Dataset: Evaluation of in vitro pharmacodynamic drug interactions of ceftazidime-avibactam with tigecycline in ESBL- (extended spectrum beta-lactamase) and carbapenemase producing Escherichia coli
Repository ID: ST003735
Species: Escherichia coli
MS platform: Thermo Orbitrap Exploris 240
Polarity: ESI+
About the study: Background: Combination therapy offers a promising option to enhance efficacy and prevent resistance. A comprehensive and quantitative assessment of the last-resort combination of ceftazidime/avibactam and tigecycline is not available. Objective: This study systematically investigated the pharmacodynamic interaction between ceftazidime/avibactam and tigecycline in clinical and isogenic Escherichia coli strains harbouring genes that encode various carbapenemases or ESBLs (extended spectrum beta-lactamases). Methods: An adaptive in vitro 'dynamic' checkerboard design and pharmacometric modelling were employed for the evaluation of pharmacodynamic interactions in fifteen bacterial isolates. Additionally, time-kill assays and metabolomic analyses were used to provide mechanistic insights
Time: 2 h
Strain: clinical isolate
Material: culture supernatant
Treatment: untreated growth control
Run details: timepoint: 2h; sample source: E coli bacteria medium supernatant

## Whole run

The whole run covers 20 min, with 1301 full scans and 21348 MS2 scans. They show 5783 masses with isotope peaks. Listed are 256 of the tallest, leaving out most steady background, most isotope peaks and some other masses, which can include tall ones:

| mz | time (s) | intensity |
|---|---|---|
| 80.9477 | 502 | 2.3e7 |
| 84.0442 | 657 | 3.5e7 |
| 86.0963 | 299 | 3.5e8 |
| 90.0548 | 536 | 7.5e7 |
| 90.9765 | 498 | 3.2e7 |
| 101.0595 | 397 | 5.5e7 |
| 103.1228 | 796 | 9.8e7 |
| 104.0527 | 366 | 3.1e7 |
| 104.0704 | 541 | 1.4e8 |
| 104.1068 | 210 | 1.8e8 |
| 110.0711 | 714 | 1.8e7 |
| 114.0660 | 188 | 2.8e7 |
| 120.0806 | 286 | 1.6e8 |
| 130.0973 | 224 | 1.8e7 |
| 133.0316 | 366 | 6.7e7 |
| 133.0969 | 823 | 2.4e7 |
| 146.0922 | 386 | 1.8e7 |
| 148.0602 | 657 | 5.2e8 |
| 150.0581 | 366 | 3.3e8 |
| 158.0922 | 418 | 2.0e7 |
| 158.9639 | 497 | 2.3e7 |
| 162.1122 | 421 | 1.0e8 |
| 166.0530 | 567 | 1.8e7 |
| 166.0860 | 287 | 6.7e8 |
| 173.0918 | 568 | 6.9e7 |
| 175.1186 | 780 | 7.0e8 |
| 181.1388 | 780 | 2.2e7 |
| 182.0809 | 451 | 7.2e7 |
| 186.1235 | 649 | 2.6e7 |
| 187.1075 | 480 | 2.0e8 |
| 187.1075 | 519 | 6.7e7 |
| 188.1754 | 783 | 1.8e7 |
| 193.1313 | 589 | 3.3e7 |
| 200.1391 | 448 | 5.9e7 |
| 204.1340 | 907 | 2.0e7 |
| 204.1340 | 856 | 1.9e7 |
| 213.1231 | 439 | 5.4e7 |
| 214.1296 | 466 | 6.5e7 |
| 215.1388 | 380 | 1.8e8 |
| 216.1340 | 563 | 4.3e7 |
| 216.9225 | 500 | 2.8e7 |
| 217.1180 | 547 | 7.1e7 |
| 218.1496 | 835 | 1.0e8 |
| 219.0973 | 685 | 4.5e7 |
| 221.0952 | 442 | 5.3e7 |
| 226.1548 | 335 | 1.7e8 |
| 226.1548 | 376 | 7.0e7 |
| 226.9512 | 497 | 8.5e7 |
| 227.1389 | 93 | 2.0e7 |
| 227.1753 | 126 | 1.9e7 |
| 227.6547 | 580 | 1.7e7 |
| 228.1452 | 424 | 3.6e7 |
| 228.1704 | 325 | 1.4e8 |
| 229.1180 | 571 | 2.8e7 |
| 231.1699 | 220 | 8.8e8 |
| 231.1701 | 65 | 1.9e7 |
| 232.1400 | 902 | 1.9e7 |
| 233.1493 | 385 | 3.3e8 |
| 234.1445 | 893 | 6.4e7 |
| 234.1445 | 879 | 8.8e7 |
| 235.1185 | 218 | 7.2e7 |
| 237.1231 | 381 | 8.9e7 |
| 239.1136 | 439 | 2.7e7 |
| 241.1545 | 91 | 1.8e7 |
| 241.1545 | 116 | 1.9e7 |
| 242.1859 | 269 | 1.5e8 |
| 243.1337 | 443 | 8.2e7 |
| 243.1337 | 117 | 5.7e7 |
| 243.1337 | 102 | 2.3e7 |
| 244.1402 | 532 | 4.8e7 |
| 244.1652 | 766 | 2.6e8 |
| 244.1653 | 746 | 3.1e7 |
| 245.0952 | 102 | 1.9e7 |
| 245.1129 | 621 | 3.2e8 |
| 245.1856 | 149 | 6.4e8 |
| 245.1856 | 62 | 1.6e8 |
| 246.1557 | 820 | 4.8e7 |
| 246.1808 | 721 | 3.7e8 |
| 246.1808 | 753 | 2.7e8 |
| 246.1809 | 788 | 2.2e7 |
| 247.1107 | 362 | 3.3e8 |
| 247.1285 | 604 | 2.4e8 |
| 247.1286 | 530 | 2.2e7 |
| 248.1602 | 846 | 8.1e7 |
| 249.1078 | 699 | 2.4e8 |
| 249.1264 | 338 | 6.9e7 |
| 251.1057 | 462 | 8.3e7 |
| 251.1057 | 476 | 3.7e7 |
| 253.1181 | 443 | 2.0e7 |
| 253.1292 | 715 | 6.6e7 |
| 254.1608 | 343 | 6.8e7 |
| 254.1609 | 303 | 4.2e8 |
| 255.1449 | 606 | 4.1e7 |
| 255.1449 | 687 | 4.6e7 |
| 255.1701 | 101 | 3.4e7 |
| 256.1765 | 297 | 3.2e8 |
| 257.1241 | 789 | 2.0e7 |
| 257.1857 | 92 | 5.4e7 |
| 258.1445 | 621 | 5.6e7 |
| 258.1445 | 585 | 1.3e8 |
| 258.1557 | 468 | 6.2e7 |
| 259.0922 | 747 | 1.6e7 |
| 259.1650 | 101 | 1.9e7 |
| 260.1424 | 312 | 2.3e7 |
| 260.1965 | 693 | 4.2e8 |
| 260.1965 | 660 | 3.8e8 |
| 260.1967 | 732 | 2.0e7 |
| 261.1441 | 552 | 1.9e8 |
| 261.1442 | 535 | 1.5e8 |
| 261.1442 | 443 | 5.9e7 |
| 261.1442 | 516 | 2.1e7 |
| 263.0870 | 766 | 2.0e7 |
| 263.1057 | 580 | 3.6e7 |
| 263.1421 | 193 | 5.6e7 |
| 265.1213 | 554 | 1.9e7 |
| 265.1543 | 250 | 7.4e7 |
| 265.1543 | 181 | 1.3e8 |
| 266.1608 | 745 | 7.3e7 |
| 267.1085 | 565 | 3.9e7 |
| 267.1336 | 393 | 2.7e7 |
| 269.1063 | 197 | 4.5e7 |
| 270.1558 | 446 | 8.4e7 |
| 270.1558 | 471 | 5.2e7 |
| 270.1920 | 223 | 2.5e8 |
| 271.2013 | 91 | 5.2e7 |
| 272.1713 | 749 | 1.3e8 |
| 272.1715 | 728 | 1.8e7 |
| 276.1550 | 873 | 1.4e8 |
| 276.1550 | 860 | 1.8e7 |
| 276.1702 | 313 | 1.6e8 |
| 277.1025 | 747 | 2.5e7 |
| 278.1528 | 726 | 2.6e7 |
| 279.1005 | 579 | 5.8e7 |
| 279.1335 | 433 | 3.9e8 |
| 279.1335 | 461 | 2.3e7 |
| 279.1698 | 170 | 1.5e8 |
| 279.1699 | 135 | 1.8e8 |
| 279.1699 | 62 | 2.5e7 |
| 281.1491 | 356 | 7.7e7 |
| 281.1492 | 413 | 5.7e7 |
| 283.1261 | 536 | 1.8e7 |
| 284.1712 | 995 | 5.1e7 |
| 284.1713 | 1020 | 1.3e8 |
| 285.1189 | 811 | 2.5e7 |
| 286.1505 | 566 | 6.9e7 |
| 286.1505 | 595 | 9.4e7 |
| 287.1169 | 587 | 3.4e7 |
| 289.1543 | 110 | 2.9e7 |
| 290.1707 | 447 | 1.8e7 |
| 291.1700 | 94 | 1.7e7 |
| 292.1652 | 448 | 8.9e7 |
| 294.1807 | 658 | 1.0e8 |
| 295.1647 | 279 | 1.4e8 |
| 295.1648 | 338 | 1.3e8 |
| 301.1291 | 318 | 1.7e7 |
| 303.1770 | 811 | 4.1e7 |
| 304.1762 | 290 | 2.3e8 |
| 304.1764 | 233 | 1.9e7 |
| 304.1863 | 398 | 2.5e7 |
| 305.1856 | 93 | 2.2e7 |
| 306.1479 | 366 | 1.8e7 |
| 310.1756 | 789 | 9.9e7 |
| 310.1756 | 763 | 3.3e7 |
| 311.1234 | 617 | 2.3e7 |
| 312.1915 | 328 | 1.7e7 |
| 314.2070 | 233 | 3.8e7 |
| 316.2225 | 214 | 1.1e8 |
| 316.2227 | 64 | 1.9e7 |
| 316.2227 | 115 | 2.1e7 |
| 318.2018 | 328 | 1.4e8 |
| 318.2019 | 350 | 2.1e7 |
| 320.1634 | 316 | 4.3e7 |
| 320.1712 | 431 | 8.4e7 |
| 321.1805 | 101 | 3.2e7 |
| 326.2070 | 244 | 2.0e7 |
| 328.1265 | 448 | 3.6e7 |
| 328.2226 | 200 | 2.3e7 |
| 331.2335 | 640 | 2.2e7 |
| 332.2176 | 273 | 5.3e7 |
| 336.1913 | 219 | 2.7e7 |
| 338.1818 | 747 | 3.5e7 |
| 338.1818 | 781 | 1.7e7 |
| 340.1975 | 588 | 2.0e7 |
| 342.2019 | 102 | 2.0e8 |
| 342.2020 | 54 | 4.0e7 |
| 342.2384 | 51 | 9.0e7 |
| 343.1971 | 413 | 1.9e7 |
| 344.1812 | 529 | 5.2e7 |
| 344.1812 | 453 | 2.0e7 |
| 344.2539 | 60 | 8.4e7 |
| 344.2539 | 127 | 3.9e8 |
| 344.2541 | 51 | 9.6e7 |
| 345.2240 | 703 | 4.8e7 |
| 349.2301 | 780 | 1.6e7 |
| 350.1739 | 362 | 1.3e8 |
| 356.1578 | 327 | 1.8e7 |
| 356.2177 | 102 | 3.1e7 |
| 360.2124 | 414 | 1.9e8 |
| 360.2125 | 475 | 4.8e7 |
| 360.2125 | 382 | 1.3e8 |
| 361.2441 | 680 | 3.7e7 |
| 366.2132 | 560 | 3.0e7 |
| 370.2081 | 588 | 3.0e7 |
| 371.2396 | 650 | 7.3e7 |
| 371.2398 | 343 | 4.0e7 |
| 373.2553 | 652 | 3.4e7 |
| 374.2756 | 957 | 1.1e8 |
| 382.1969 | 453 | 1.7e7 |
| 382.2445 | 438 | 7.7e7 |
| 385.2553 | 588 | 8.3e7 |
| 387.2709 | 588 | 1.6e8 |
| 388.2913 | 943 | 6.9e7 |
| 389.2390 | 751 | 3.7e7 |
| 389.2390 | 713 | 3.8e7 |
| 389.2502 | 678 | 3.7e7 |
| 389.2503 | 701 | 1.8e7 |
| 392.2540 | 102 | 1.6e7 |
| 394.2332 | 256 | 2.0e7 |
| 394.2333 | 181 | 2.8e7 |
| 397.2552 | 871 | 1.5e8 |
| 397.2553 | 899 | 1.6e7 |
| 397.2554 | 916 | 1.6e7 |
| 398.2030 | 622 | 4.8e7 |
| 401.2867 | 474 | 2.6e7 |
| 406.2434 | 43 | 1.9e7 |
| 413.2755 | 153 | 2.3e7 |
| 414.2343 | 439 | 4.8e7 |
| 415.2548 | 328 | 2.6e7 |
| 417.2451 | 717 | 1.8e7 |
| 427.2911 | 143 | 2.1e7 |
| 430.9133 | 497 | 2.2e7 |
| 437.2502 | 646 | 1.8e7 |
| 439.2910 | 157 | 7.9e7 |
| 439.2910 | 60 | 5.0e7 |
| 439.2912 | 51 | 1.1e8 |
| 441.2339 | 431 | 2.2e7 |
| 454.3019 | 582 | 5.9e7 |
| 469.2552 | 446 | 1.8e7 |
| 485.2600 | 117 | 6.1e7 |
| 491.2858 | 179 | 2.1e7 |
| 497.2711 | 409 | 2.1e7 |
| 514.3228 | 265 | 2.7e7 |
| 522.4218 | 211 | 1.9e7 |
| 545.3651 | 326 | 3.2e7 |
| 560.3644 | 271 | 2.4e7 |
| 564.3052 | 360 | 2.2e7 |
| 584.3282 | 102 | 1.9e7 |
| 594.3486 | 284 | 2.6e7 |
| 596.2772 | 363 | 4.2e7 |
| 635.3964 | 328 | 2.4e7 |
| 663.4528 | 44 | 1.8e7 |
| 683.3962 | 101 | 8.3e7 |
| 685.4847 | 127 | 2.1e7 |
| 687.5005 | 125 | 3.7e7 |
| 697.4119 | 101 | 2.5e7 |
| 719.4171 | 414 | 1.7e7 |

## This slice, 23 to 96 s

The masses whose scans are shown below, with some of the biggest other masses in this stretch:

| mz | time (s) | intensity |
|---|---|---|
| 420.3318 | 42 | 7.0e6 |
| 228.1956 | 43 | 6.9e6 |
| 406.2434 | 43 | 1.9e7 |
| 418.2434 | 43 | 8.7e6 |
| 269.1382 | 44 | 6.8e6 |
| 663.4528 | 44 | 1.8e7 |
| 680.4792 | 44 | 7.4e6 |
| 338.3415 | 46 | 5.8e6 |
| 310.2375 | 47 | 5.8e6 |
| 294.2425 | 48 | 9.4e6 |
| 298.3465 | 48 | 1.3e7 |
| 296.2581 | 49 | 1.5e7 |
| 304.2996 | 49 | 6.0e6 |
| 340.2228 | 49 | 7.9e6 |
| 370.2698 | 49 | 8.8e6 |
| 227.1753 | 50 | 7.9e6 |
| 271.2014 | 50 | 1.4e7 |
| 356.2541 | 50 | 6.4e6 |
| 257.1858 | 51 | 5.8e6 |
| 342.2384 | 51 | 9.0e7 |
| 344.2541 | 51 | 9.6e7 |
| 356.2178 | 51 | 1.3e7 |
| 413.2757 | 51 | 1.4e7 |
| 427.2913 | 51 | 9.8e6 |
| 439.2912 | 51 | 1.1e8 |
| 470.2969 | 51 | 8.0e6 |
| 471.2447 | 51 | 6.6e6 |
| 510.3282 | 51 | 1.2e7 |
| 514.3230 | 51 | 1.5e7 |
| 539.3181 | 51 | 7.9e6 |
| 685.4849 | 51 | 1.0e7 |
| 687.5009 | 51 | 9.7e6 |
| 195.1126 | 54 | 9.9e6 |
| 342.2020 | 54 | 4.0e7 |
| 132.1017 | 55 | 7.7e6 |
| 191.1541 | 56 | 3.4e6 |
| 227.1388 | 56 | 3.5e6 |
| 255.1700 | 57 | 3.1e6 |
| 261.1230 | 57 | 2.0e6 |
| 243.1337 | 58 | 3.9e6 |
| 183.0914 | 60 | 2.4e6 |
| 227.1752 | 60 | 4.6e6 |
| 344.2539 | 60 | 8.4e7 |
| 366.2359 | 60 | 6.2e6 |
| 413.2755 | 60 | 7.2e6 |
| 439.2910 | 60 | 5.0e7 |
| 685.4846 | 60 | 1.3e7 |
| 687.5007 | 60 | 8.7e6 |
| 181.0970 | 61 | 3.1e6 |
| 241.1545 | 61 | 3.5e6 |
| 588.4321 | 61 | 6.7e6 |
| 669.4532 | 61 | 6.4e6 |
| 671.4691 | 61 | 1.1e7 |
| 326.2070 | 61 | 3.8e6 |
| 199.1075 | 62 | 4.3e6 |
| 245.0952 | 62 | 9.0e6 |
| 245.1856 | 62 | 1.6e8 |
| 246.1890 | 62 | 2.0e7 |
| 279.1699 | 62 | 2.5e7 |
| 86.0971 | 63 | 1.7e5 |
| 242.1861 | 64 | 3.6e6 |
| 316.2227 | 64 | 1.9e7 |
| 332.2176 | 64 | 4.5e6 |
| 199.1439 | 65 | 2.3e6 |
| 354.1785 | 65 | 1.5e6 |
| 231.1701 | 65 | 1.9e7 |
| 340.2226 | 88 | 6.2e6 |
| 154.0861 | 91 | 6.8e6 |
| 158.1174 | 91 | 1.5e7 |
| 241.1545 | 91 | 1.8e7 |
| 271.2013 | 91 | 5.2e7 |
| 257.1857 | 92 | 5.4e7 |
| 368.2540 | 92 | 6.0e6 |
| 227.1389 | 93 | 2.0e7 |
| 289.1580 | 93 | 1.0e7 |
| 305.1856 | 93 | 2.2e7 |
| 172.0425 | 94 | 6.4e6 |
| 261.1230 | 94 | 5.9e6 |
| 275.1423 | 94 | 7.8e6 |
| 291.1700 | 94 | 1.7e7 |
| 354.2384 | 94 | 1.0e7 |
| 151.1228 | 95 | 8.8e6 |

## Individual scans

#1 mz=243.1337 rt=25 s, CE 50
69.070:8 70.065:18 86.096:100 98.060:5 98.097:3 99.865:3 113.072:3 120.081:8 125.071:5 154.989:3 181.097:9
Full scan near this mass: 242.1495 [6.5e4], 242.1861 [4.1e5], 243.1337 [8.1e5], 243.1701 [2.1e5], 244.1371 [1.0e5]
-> Tentative composition C11H19N2O4+.
Assigned peaks: m/z 69.070 C5H9+; m/z 70.065 C4H8N+; m/z 86.096 C5H12N+; m/z 98.060 C5H8NO+; m/z 120.081 C8H10N+; m/z 125.071 C6H9N2O+; m/z 181.097 C9H13N2O2+

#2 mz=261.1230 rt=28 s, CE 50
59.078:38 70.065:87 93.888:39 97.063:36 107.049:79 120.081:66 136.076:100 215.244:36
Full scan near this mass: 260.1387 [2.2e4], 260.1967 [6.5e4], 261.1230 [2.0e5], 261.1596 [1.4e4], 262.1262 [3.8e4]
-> [M+H]+ of C14H16N2O3: cyclo(tyrosyl-prolyl), O=C1NC(Cc2ccc(O)cc2)C(=O)N2CCCC12, or an isomer much like it. Likely class: Carboxylic acids and derivatives.
Assigned peaks: m/z 70.065 C4H8N+; m/z 107.049 C7H7O+; m/z 120.081 C8H10N+; m/z 136.076 C8H10NO+
Possible structures for C14H16N2O3 [M+H]+ (probability): cyclo(tyrosyl-prolyl), O=C1NC(Cc2ccc(O)cc2)C(=O)N2CCCC12 (36%); none of these (64%)

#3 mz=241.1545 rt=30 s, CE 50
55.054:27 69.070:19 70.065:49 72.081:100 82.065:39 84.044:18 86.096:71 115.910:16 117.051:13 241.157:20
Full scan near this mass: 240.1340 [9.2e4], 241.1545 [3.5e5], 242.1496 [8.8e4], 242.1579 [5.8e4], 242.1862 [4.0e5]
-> The ion is C12H21N2O3+. Likely class: Carboxylic acids and derivatives.
Assigned peaks: m/z 55.054 C4H7+; m/z 69.070 C5H9+; m/z 70.065 C4H8N+; m/z 72.081 C4H10N+; m/z 82.065 C5H8N+; m/z 84.044 C4H6NO+; m/z 86.096 C5H12N+; m/z 241.157 C12H21N2O3+ (precursor)

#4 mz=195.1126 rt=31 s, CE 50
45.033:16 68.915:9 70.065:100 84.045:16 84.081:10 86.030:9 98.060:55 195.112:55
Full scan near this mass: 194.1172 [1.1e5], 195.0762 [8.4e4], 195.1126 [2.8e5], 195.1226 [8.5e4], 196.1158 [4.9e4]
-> The ion is C10H15N2O2+.
Assigned peaks: m/z 45.033 C2H5O+; m/z 70.065 C4H8N+; m/z 84.045 C4H6NO+; m/z 84.081 C5H10N+; m/z 98.060 C5H8NO+; m/z 195.112 C10H15N2O2+ (precursor)

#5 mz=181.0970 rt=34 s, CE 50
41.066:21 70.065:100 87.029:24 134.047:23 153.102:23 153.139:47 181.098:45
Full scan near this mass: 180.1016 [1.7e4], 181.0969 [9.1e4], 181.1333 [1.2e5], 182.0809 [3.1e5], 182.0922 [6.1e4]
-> The ion is C9H13N2O2+.
Assigned peaks: m/z 70.065 C4H8N+; m/z 134.047 C7H6N2O+•; m/z 153.102 C8H13N2O+; m/z 181.098 C9H13N2O2+ (precursor)

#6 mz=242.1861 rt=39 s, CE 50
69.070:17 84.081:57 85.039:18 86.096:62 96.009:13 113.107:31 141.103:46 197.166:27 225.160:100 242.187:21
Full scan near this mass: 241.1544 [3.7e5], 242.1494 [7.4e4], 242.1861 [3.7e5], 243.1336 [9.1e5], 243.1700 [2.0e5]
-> The ion is C12H24N3O2+.
Assigned peaks: m/z 69.070 C5H9+; m/z 84.081 C5H10N+; m/z 85.039 C3H5N2O+; m/z 86.096 C5H12N+; m/z 113.107 C6H13N2+; m/z 141.103 C7H13N2O+; m/z 225.160 C12H21N2O2+; m/z 242.187 C12H24N3O2+ (precursor)

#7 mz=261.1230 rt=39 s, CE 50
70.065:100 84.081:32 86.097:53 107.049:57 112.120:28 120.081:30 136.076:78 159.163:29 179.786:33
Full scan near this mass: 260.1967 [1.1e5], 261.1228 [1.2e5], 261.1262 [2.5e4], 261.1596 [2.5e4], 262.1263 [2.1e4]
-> [M+H]+ of C14H16N2O3: cyclo(tyrosyl-prolyl), O=C1NC(Cc2ccc(O)cc2)C(=O)N2CCCC12, or an isomer much like it.
Assigned peaks: m/z 70.065 C4H8N+; m/z 84.081 C5H10N+; m/z 86.097 C5H12N+; m/z 107.049 C7H7O+; m/z 120.081 C8H10N+; m/z 136.076 C8H10NO+
Possible structures for C14H16N2O3 [M+H]+ (probability): cyclo(tyrosyl-prolyl), O=C1NC(Cc2ccc(O)cc2)C(=O)N2CCCC12 (34%); O=C1NC2CCCN(C2=O)C1Cc1ccc(O)cc1 (7%); none of these (59%)

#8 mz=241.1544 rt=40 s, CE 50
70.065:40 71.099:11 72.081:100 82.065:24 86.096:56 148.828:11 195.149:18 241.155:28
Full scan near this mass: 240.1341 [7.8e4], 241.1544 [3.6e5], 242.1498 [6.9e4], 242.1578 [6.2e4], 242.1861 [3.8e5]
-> The ion is C12H21N2O3+. Likely class: Carboxylic acids and derivatives.
Assigned peaks: m/z 70.065 C4H8N+; m/z 72.081 C4H10N+; m/z 82.065 C5H8N+; m/z 86.096 C5H12N+; m/z 195.149 C11H19N2O+; m/z 241.155 C12H21N2O3+ (precursor)

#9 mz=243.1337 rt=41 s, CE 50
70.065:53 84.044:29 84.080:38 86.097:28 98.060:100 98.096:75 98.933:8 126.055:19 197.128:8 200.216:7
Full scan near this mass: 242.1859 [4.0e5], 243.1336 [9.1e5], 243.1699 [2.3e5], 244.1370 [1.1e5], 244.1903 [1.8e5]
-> The ion is C11H19N2O4+.
Assigned peaks: m/z 70.065 C4H8N+; m/z 84.044 C4H6NO+; m/z 84.080 C5H10N+; m/z 86.097 C5H12N+; m/z 98.060 C5H8NO+; m/z 98.096 C6H12N+; m/z 126.055 C6H8NO2+; m/z 197.128 C10H17N2O2+

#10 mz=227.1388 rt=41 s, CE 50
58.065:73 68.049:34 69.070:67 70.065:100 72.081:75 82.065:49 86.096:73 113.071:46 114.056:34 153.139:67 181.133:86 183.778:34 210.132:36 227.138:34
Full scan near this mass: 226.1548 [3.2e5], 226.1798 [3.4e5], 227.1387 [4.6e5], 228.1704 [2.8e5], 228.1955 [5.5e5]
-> C11H19N2O3+; most likely C11H18N2O3 as [M+H]+. No structure assigned.
Assigned peaks: m/z 58.065 C3H8N+; m/z 68.049 C4H6N+; m/z 69.070 C5H9+; m/z 70.065 C4H8N+; m/z 72.081 C4H10N+; m/z 82.065 C5H8N+; m/z 86.096 C5H12N+; m/z 113.071 C5H9N2O+; m/z 114.056 C5H8NO2+; m/z 153.139 C9H17N2+; m/z 181.133 C10H17N2O+; m/z 227.138 C11H19N2O3+ (precursor)
Possible structures for C11H18N2O3 [M+H]+ (probability): cyclo(L-Leu-L-4-Hyp), CC(C)CC1NC(=O)C2CC(O)CN2C1=O (12%); CC(C)CC1NC(=O)C2C(O)CCN2C1=O (10%); CCC(C)C1NC(=O)C2C(O)CCN2C1=O (7%); CCC(C)C1NC(=O)C2CCC(O)N2C1=O (4%); Staphyloamide A, CCC(C)C1NC(=O)C2(O)CCCN2C1=O (4%); none of these (63%)

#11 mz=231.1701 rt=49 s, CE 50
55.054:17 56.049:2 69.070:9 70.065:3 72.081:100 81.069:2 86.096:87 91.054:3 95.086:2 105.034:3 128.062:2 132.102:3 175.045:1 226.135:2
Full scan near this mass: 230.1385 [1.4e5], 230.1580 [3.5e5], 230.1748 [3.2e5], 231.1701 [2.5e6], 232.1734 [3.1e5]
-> Formula C11H22N2O3, ion [M+H]+. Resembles ValylIsoleucine (CCC(C)C(NC(=O)C(N)C(C)C)C(=O)O) but not peak for peak; possibly an isomer.
Assigned peaks: m/z 55.054 C4H7+; m/z 70.065 C4H8N+; m/z 72.081 C4H10N+; m/z 86.096 C5H12N+; m/z 132.102 C6H14NO2+

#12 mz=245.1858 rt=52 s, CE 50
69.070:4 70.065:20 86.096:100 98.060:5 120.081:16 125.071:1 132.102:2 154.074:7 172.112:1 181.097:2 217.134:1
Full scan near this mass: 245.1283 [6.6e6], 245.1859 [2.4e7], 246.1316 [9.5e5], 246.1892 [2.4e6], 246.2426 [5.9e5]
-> The ion is C12H25N2O3+. Likely class: Carboxylic acids and derivatives.
Assigned peaks: m/z 70.065 C4H8N+; m/z 86.096 C5H12N+; m/z 98.060 C5H8NO+; m/z 120.081 C8H10N+

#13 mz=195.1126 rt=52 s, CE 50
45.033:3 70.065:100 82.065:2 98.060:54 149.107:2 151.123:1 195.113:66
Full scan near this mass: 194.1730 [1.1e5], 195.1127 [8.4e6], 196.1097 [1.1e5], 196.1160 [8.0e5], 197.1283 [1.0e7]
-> The ion is C10H15N2O2+.
Assigned peaks: m/z 70.065 C4H8N+; m/z 98.060 C5H8NO+; m/z 195.113 C10H15N2O2+ (precursor)

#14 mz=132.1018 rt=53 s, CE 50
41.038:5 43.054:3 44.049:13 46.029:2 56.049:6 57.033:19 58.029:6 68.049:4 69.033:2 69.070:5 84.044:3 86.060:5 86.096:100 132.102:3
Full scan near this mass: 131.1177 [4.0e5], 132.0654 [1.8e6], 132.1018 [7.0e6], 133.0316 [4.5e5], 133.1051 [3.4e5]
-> Formula C6H13NO2, ion [M+H]+. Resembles Leucine (CC(C)CC(N)C(=O)O) but not peak for peak; possibly an isomer. Could also be Norleucine (CCCCC(N)C(=O)O).
Assigned peaks: m/z 41.038 C3H5+; m/z 43.054 C3H7+; m/z 44.049 C2H6N+; m/z 69.070 C5H9+; m/z 86.096 C5H12N+; m/z 132.102 C6H14NO2+ (precursor)

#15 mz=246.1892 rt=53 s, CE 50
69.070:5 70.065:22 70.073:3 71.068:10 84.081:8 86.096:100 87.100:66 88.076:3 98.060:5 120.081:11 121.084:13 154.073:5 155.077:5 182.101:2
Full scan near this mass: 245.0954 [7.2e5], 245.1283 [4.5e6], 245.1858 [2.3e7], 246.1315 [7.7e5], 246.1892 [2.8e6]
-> The ion is C12H25N2O3+. The selected precursor is its M+1 isotope peak.

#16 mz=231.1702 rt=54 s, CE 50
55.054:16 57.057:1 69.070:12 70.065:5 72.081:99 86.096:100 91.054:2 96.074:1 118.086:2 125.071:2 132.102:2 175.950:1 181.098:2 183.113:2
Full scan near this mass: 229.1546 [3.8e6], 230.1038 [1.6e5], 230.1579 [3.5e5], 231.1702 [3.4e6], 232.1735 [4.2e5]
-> [M+H]+ of C11H22N2O3. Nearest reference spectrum ValylIsoleucine, CCC(C)C(NC(=O)C(N)C(C)C)C(=O)O; the fit is partial, so an isomer is as likely. Could also be Leucylvaline (CC(C)CC(N)C(=O)NC(C(=O)O)C(C)C).
Assigned peaks: m/z 55.054 C4H7+; m/z 70.065 C4H8N+; m/z 72.081 C4H10N+; m/z 86.096 C5H12N+; m/z 132.102 C6H14NO2+

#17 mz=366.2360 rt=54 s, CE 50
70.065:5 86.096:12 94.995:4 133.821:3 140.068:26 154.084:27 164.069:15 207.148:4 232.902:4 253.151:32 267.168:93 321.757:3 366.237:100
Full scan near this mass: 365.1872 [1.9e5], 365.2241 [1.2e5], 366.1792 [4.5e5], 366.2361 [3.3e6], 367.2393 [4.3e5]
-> C17H33N3NaO4+; most likely C17H33N3O4 as [M+Na]+. No structure assigned.
Assigned peaks: m/z 70.065 C4H8N+; m/z 86.096 C5H12N+; m/z 140.068 C5H11NNaO2+; m/z 154.084 C6H13NNaO2+; m/z 164.069 C7H11NNaO2+; m/z 253.151 C11H22N2NaO3+; m/z 267.168 C12H24N2NaO3+; m/z 366.237 C17H33N3NaO4+ (precursor)

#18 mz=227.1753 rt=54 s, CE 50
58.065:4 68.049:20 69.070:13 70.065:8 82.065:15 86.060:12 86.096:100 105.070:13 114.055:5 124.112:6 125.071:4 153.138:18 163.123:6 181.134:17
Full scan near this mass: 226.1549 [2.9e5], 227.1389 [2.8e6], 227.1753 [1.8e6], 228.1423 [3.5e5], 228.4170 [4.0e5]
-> The ion is C12H23N2O2+.
Assigned peaks: m/z 68.049 C4H6N+; m/z 69.070 C5H9+; m/z 70.065 C4H8N+; m/z 82.065 C5H8N+; m/z 86.060 C4H8NO+; m/z 86.096 C5H12N+; m/z 105.070 C8H9+; m/z 114.055 C5H8NO2+; m/z 124.112 C8H14N+; m/z 125.071 C6H9N2O+; m/z 153.138 C9H17N2+; m/z 163.123 C10H15N2+; m/z 181.134 C10H17N2O+

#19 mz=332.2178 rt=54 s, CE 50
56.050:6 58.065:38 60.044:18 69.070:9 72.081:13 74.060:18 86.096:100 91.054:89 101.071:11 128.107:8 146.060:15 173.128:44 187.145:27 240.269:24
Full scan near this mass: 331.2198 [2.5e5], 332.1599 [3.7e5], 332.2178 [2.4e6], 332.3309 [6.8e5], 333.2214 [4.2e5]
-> C15H30N3O5+; most likely C15H29N3O5 as [M+H]+. No structure assigned.
Assigned peaks: m/z 56.050 C3H6N+; m/z 58.065 C3H8N+; m/z 60.044 C2H6NO+; m/z 69.070 C5H9+; m/z 72.081 C4H10N+; m/z 74.060 C3H8NO+; m/z 86.096 C5H12N+; m/z 91.054 C7H7+; m/z 101.071 C4H9N2O+; m/z 128.107 C7H14NO+; m/z 146.060 C9H8NO+; m/z 173.128 C8H17N2O2+; m/z 187.145 C9H19N2O2+

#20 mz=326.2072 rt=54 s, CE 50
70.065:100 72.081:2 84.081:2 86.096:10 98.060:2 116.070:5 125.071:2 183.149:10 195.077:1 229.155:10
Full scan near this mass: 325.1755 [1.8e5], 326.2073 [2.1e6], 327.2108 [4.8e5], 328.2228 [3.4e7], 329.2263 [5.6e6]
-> The ion is C16H28N3O4+.
Assigned peaks: m/z 70.065 C4H8N+; m/z 86.096 C5H12N+; m/z 116.070 C5H10NO2+; m/z 183.149 C10H19N2O+; m/z 229.155 C11H21N2O3+

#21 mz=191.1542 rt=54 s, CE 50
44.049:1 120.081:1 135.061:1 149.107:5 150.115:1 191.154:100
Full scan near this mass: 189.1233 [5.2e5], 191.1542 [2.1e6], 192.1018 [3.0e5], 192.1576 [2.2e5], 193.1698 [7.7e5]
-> The ion is C12H19N2+.
Assigned peaks: m/z 44.049 C2H6N+; m/z 120.081 C8H10N+; m/z 149.107 C9H13N2+; m/z 150.115 C9H14N2+•; m/z 191.154 C12H19N2+ (precursor)

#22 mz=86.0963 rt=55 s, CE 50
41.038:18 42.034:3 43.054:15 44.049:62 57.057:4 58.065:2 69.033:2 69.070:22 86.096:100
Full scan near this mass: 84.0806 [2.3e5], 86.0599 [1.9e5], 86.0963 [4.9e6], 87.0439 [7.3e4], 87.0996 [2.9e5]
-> Comes out with scan 11, which has this ion among its fragments, so it may be a piece broken off in the ion source. Without that clue: The ion is C5H12N+.
Assigned peaks: m/z 41.038 C3H5+; m/z 42.034 C2H4N+; m/z 43.054 C3H7+; m/z 44.049 C2H6N+; m/z 69.070 C5H9+; m/z 86.096 C5H12N+ (precursor)

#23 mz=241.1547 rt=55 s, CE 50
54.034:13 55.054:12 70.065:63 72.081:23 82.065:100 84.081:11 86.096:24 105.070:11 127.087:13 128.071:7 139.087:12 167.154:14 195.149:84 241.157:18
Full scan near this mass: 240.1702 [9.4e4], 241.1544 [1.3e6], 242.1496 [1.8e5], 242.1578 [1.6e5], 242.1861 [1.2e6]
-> C12H21N2O3+; most likely C12H20N2O3 as [M+H]+. No structure assigned.
Assigned peaks: m/z 54.034 C3H4N+; m/z 55.054 C4H7+; m/z 70.065 C4H8N+; m/z 72.081 C4H10N+; m/z 82.065 C5H8N+; m/z 84.081 C5H10N+; m/z 86.096 C5H12N+; m/z 105.070 C8H9+; m/z 127.087 C6H11N2O+; m/z 128.071 C6H10NO2+; m/z 139.087 C7H11N2O+; m/z 167.154 C10H19N2+; m/z 195.149 C11H19N2O+
Possible structures for C12H20N2O3 [M+H]+ (probability): CCC(C)C(NC(=O)C1=NCCCC1)C(=O)O (in silico) (11%); CC(C)CC(NC(=O)C1=NCCCC1)C(=O)O (in silico) (3%); none of these (86%)

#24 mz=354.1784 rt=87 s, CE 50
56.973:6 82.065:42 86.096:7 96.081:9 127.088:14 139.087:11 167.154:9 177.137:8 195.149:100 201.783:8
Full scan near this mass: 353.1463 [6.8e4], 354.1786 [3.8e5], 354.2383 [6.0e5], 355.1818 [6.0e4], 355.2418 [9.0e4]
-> C15H29KN3O4+; most likely C15H29N3O4 as [M+K]+. No structure assigned. Another ion of the same compound would help confirm this.
Assigned peaks: m/z 56.973 H2KO+; m/z 82.065 C5H8N+; m/z 86.096 C5H12N+; m/z 96.081 C6H10N+; m/z 139.087 C7H11N2O+; m/z 167.154 C10H19N2+; m/z 195.149 C11H19N2O+

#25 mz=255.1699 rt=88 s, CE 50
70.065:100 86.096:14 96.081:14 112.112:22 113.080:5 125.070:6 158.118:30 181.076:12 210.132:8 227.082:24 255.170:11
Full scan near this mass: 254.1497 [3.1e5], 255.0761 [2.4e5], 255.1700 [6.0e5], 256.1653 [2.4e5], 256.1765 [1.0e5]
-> C13H23N2O3+; most likely C13H22N2O3 as [M+H]+. No structure assigned.
Assigned peaks: m/z 70.065 C4H8N+; m/z 86.096 C5H12N+; m/z 96.081 C6H10N+; m/z 112.112 C7H14N+; m/z 125.070 C6H9N2O+; m/z 158.118 C8H16NO2+; m/z 255.170 C13H23N2O3+ (precursor)
Possible structures for C13H22N2O3 [M+H]+ (probability): O=C(NC1(C(=O)O)CCCCCC1)C1CCCN1 (6%); CCC1CCN(C(=O)C2CCCN2)C(C(=O)O)C1 (5%); 2-cyclohexyl-2-(pyrrolidine-2-carbonylamino)acetic acid, O=C(NC(C(=O)O)C1CCCCC1)C1CCCN1 (4%); none of these (85%)

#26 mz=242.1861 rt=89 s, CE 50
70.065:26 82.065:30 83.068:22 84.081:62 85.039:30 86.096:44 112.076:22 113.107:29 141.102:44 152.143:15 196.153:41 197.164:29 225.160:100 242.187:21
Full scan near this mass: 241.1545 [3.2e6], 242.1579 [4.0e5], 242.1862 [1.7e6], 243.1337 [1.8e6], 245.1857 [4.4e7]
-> C12H24N3O2+; most likely C12H23N3O2 as [M+H]+. No structure assigned.
Assigned peaks: m/z 70.065 C4H8N+; m/z 82.065 C5H8N+; m/z 84.081 C5H10N+; m/z 85.039 C3H5N2O+; m/z 86.096 C5H12N+; m/z 112.076 C6H10NO+; m/z 113.107 C6H13N2+; m/z 141.102 C7H13N2O+; m/z 152.143 C10H18N+; m/z 197.164 C11H21N2O+; m/z 225.160 C12H21N2O2+; m/z 242.187 C12H24N3O2+ (precursor)
Possible structures for C12H23N3O2 [M+H]+ (probability): 3-(4-aminobutyl)-6-(2-methylpropyl)piperazine-2,5-dione, CC(C)CC1NC(=O)C(CCCCN)NC1=O (34%); 3-(4-aminobutyl)-6-[(2S)-butan-2-yl]piperazine-2,5-dione, CCC(C)C1NC(=O)C(CCCCN)NC1=O (in silico) (12%); none of these (54%)

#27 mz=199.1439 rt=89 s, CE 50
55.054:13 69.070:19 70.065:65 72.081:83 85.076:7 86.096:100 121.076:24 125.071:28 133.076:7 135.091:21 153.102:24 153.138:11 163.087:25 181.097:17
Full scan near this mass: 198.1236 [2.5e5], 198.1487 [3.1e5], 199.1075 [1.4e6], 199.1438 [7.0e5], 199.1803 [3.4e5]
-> The ion is C10H19N2O2+.
Assigned peaks: m/z 55.054 C4H7+; m/z 69.070 C5H9+; m/z 70.065 C4H8N+; m/z 72.081 C4H10N+; m/z 85.076 C4H9N2+; m/z 86.096 C5H12N+; m/z 121.076 C7H9N2+; m/z 125.071 C6H9N2O+; m/z 133.076 C8H9N2+; m/z 135.091 C8H11N2+; m/z 153.102 C8H13N2O+; m/z 153.138 C9H17N2+
Possible structures for C10H18N2O2 [M+H]+ (probability): 3,6-Diisopropylpiperazine-2,5-dione, CC(C)C1NC(=O)C(C(C)C)NC1=O (22%); 3-propan-2-yl-6-propylpiperazine-2,5-dione, CCCC1NC(=O)C(C(C)C)NC1=O (14%); none of these (64%)

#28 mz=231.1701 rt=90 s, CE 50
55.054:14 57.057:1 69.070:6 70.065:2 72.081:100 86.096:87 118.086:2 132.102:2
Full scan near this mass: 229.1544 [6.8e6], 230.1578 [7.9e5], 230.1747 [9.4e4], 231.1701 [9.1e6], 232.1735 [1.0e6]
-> Level 2: ValylIsoleucine | C11H22N2O3 | [M+H]+ | CCC(C)C(NC(=O)C(N)C(C)C)C(=O)O Stereochemistry is not determined.
Assigned peaks: m/z 55.054 C4H7+; m/z 70.065 C4H8N+; m/z 72.081 C4H10N+; m/z 86.096 C5H12N+; m/z 132.102 C6H14NO2+

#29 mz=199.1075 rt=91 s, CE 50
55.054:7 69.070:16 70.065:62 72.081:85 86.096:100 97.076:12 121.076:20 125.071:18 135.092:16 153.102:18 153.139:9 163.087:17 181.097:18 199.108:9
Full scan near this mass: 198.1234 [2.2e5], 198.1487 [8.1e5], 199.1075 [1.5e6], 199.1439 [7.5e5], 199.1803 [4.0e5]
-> C9H15N2O3+; most likely C9H14N2O3 as [M+H]+. No structure assigned.
Assigned peaks: m/z 55.054 C4H7+; m/z 69.070 C5H9+; m/z 70.065 C4H8N+; m/z 72.081 C4H10N+; m/z 86.096 C5H12N+; m/z 97.076 C5H9N2+; m/z 121.076 C7H9N2+; m/z 125.071 C6H9N2O+; m/z 135.092 C8H11N2+; m/z 153.102 C8H13N2O+; m/z 163.087 C9H11N2O+; m/z 181.097 C9H13N2O2+; m/z 199.108 C9H15N2O3+ (precursor)

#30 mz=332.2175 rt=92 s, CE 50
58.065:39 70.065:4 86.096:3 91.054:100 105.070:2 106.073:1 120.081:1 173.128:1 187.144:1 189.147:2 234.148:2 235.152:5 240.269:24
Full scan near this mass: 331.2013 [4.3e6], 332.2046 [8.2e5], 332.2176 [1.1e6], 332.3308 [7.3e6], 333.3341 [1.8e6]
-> The ion is C15H30N3O5+. Another ion of the same compound would help confirm this.
Assigned peaks: m/z 58.065 C3H8N+; m/z 70.065 C4H8N+; m/z 91.054 C7H7+

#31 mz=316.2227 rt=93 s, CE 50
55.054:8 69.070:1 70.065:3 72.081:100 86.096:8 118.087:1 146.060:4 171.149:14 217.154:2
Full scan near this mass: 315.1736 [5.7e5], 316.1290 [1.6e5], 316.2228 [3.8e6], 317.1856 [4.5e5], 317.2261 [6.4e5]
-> [M+H]+ of C15H29N3O4; probably CC(C)C(N)C(=O)NC(C(=O)NC(C(=O)O)C(C)C)C(C)C or a near isomer. Likely class: Polypeptides.
Assigned peaks: m/z 55.054 C4H7+; m/z 72.081 C4H10N+; m/z 86.096 C5H12N+; m/z 146.060 C9H8NO+; m/z 171.149 C9H19N2O+

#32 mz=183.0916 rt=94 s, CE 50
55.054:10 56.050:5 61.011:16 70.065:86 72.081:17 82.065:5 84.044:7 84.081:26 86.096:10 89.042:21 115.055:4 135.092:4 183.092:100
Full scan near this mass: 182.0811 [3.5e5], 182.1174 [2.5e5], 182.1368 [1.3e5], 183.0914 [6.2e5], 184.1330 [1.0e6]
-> Tentative composition C12H11N2+.

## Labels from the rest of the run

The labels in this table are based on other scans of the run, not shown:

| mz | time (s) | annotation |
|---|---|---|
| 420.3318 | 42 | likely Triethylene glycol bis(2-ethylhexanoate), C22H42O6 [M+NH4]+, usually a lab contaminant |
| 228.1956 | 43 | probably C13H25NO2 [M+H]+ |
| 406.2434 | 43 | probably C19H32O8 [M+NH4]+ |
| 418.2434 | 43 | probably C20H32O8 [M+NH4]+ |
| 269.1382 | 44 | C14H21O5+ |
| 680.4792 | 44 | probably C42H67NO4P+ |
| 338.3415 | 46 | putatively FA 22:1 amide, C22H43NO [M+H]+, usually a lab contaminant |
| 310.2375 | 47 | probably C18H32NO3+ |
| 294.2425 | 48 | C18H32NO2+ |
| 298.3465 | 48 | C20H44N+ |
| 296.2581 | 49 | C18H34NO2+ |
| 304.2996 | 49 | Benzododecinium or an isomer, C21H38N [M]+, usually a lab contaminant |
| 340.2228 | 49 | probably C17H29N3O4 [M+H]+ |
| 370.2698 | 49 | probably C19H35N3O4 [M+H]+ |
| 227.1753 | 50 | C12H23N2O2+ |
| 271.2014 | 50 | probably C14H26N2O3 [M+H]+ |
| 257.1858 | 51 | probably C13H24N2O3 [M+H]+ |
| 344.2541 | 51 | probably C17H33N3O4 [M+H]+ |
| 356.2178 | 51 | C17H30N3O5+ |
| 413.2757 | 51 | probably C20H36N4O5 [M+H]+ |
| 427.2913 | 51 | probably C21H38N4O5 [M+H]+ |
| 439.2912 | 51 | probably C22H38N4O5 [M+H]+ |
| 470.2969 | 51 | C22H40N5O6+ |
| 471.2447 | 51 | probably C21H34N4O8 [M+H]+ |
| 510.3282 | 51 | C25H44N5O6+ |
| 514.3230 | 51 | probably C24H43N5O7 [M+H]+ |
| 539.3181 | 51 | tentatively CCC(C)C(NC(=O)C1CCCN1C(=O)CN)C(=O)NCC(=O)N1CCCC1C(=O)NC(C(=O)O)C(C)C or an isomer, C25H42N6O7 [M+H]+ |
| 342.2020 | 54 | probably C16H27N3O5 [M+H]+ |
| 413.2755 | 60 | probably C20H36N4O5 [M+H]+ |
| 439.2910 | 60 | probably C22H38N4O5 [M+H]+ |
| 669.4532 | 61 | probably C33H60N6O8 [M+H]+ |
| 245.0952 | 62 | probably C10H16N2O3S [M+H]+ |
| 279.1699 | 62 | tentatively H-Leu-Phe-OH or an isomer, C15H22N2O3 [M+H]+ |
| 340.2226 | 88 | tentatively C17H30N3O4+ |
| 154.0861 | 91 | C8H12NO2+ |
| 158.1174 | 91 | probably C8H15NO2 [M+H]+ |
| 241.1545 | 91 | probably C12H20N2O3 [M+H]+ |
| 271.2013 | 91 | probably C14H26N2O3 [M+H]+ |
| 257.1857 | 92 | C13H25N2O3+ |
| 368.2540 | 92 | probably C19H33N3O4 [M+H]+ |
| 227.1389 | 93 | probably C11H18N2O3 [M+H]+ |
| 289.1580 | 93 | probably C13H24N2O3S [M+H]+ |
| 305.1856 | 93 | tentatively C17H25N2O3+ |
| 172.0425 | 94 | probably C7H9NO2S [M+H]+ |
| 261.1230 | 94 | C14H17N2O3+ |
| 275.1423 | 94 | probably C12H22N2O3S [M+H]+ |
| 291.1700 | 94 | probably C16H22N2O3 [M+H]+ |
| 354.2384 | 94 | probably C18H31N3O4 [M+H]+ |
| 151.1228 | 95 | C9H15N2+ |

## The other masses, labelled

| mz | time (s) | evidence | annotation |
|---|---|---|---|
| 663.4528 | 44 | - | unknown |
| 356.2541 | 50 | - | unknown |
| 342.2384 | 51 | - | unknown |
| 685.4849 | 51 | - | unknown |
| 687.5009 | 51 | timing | probably [2M+H]+ of the molecule that gives 344.2541 (C17H33N3O4) |
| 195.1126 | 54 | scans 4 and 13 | C10H15N2O2+ |
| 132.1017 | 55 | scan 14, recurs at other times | tentatively Leucine or an isomer, C6H13NO2 [M+H]+ (perhaps background, or a peak's tail) |
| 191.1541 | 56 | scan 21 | C12H19N2+ |
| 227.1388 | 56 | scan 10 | probably C11H18N2O3 [M+H]+ |
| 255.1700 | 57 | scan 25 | probably C13H22N2O3 [M+H]+ |
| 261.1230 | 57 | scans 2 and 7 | cyclo(tyrosyl-prolyl) or an isomer, C14H16N2O3 [M+H]+ |
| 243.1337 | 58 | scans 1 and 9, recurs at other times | tentatively C11H19N2O4+ (perhaps background, or a peak's tail) |
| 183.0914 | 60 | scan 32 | tentatively C12H11N2+ |
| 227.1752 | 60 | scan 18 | C12H23N2O2+ |
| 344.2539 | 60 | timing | probably [M+H]+ of the molecule that gives 366.2359 (C17H33N3O4) |
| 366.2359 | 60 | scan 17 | probably C17H33N3O4 [M+Na]+ |
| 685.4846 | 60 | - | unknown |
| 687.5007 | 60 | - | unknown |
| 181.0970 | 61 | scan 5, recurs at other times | C9H13N2O2+ (perhaps background, or a peak's tail) |
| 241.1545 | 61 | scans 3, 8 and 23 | probably C12H20N2O3 [M+H]+ |
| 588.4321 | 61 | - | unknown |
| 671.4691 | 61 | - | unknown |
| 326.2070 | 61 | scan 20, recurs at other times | C16H28N3O4+ (perhaps background, or a peak's tail) |
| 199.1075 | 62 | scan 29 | probably C9H14N2O3 [M+H]+ |
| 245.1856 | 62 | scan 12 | C12H25N2O3+ |
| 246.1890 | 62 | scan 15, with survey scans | probably an isotope peak of 245.1856 |
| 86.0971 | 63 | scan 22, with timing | C5H12N+, probably an in-source fragment of the molecule that gives 231.1701 (putatively ValylIsoleucine or an isomer) |
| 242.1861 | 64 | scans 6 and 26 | probably C12H23N3O2 [M+H]+ |
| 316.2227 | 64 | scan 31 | likely CC(C)C(N)C(=O)NC(C(=O)NC(C(=O)O)C(C)C)C(C)C or an isomer, C15H29N3O4 [M+H]+ |
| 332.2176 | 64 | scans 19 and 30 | probably C15H29N3O5 [M+H]+ |
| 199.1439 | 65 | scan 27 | C10H19N2O2+ |
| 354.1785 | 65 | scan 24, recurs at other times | probably C15H29N3O4 [M+K]+ (perhaps background, or a peak's tail) |
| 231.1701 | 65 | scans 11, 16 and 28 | putatively ValylIsoleucine or an isomer, C11H22N2O3 [M+H]+ |

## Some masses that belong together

- At 51 s, 2 masses probably come from one molecule, C17H33N3O4: 344.2541 [M+H]+ and 687.5009 [2M+H]+.
- At 60 s, 2 masses probably come from one molecule, C17H33N3O4: 366.2359 [M+Na]+ and 344.2539 [M+H]+.
- At 65 s, 2 masses probably come from one molecule, putatively ValylIsoleucine or an isomer (C11H22N2O3): 231.1701 [M+H]+ and 86.0971 fragment.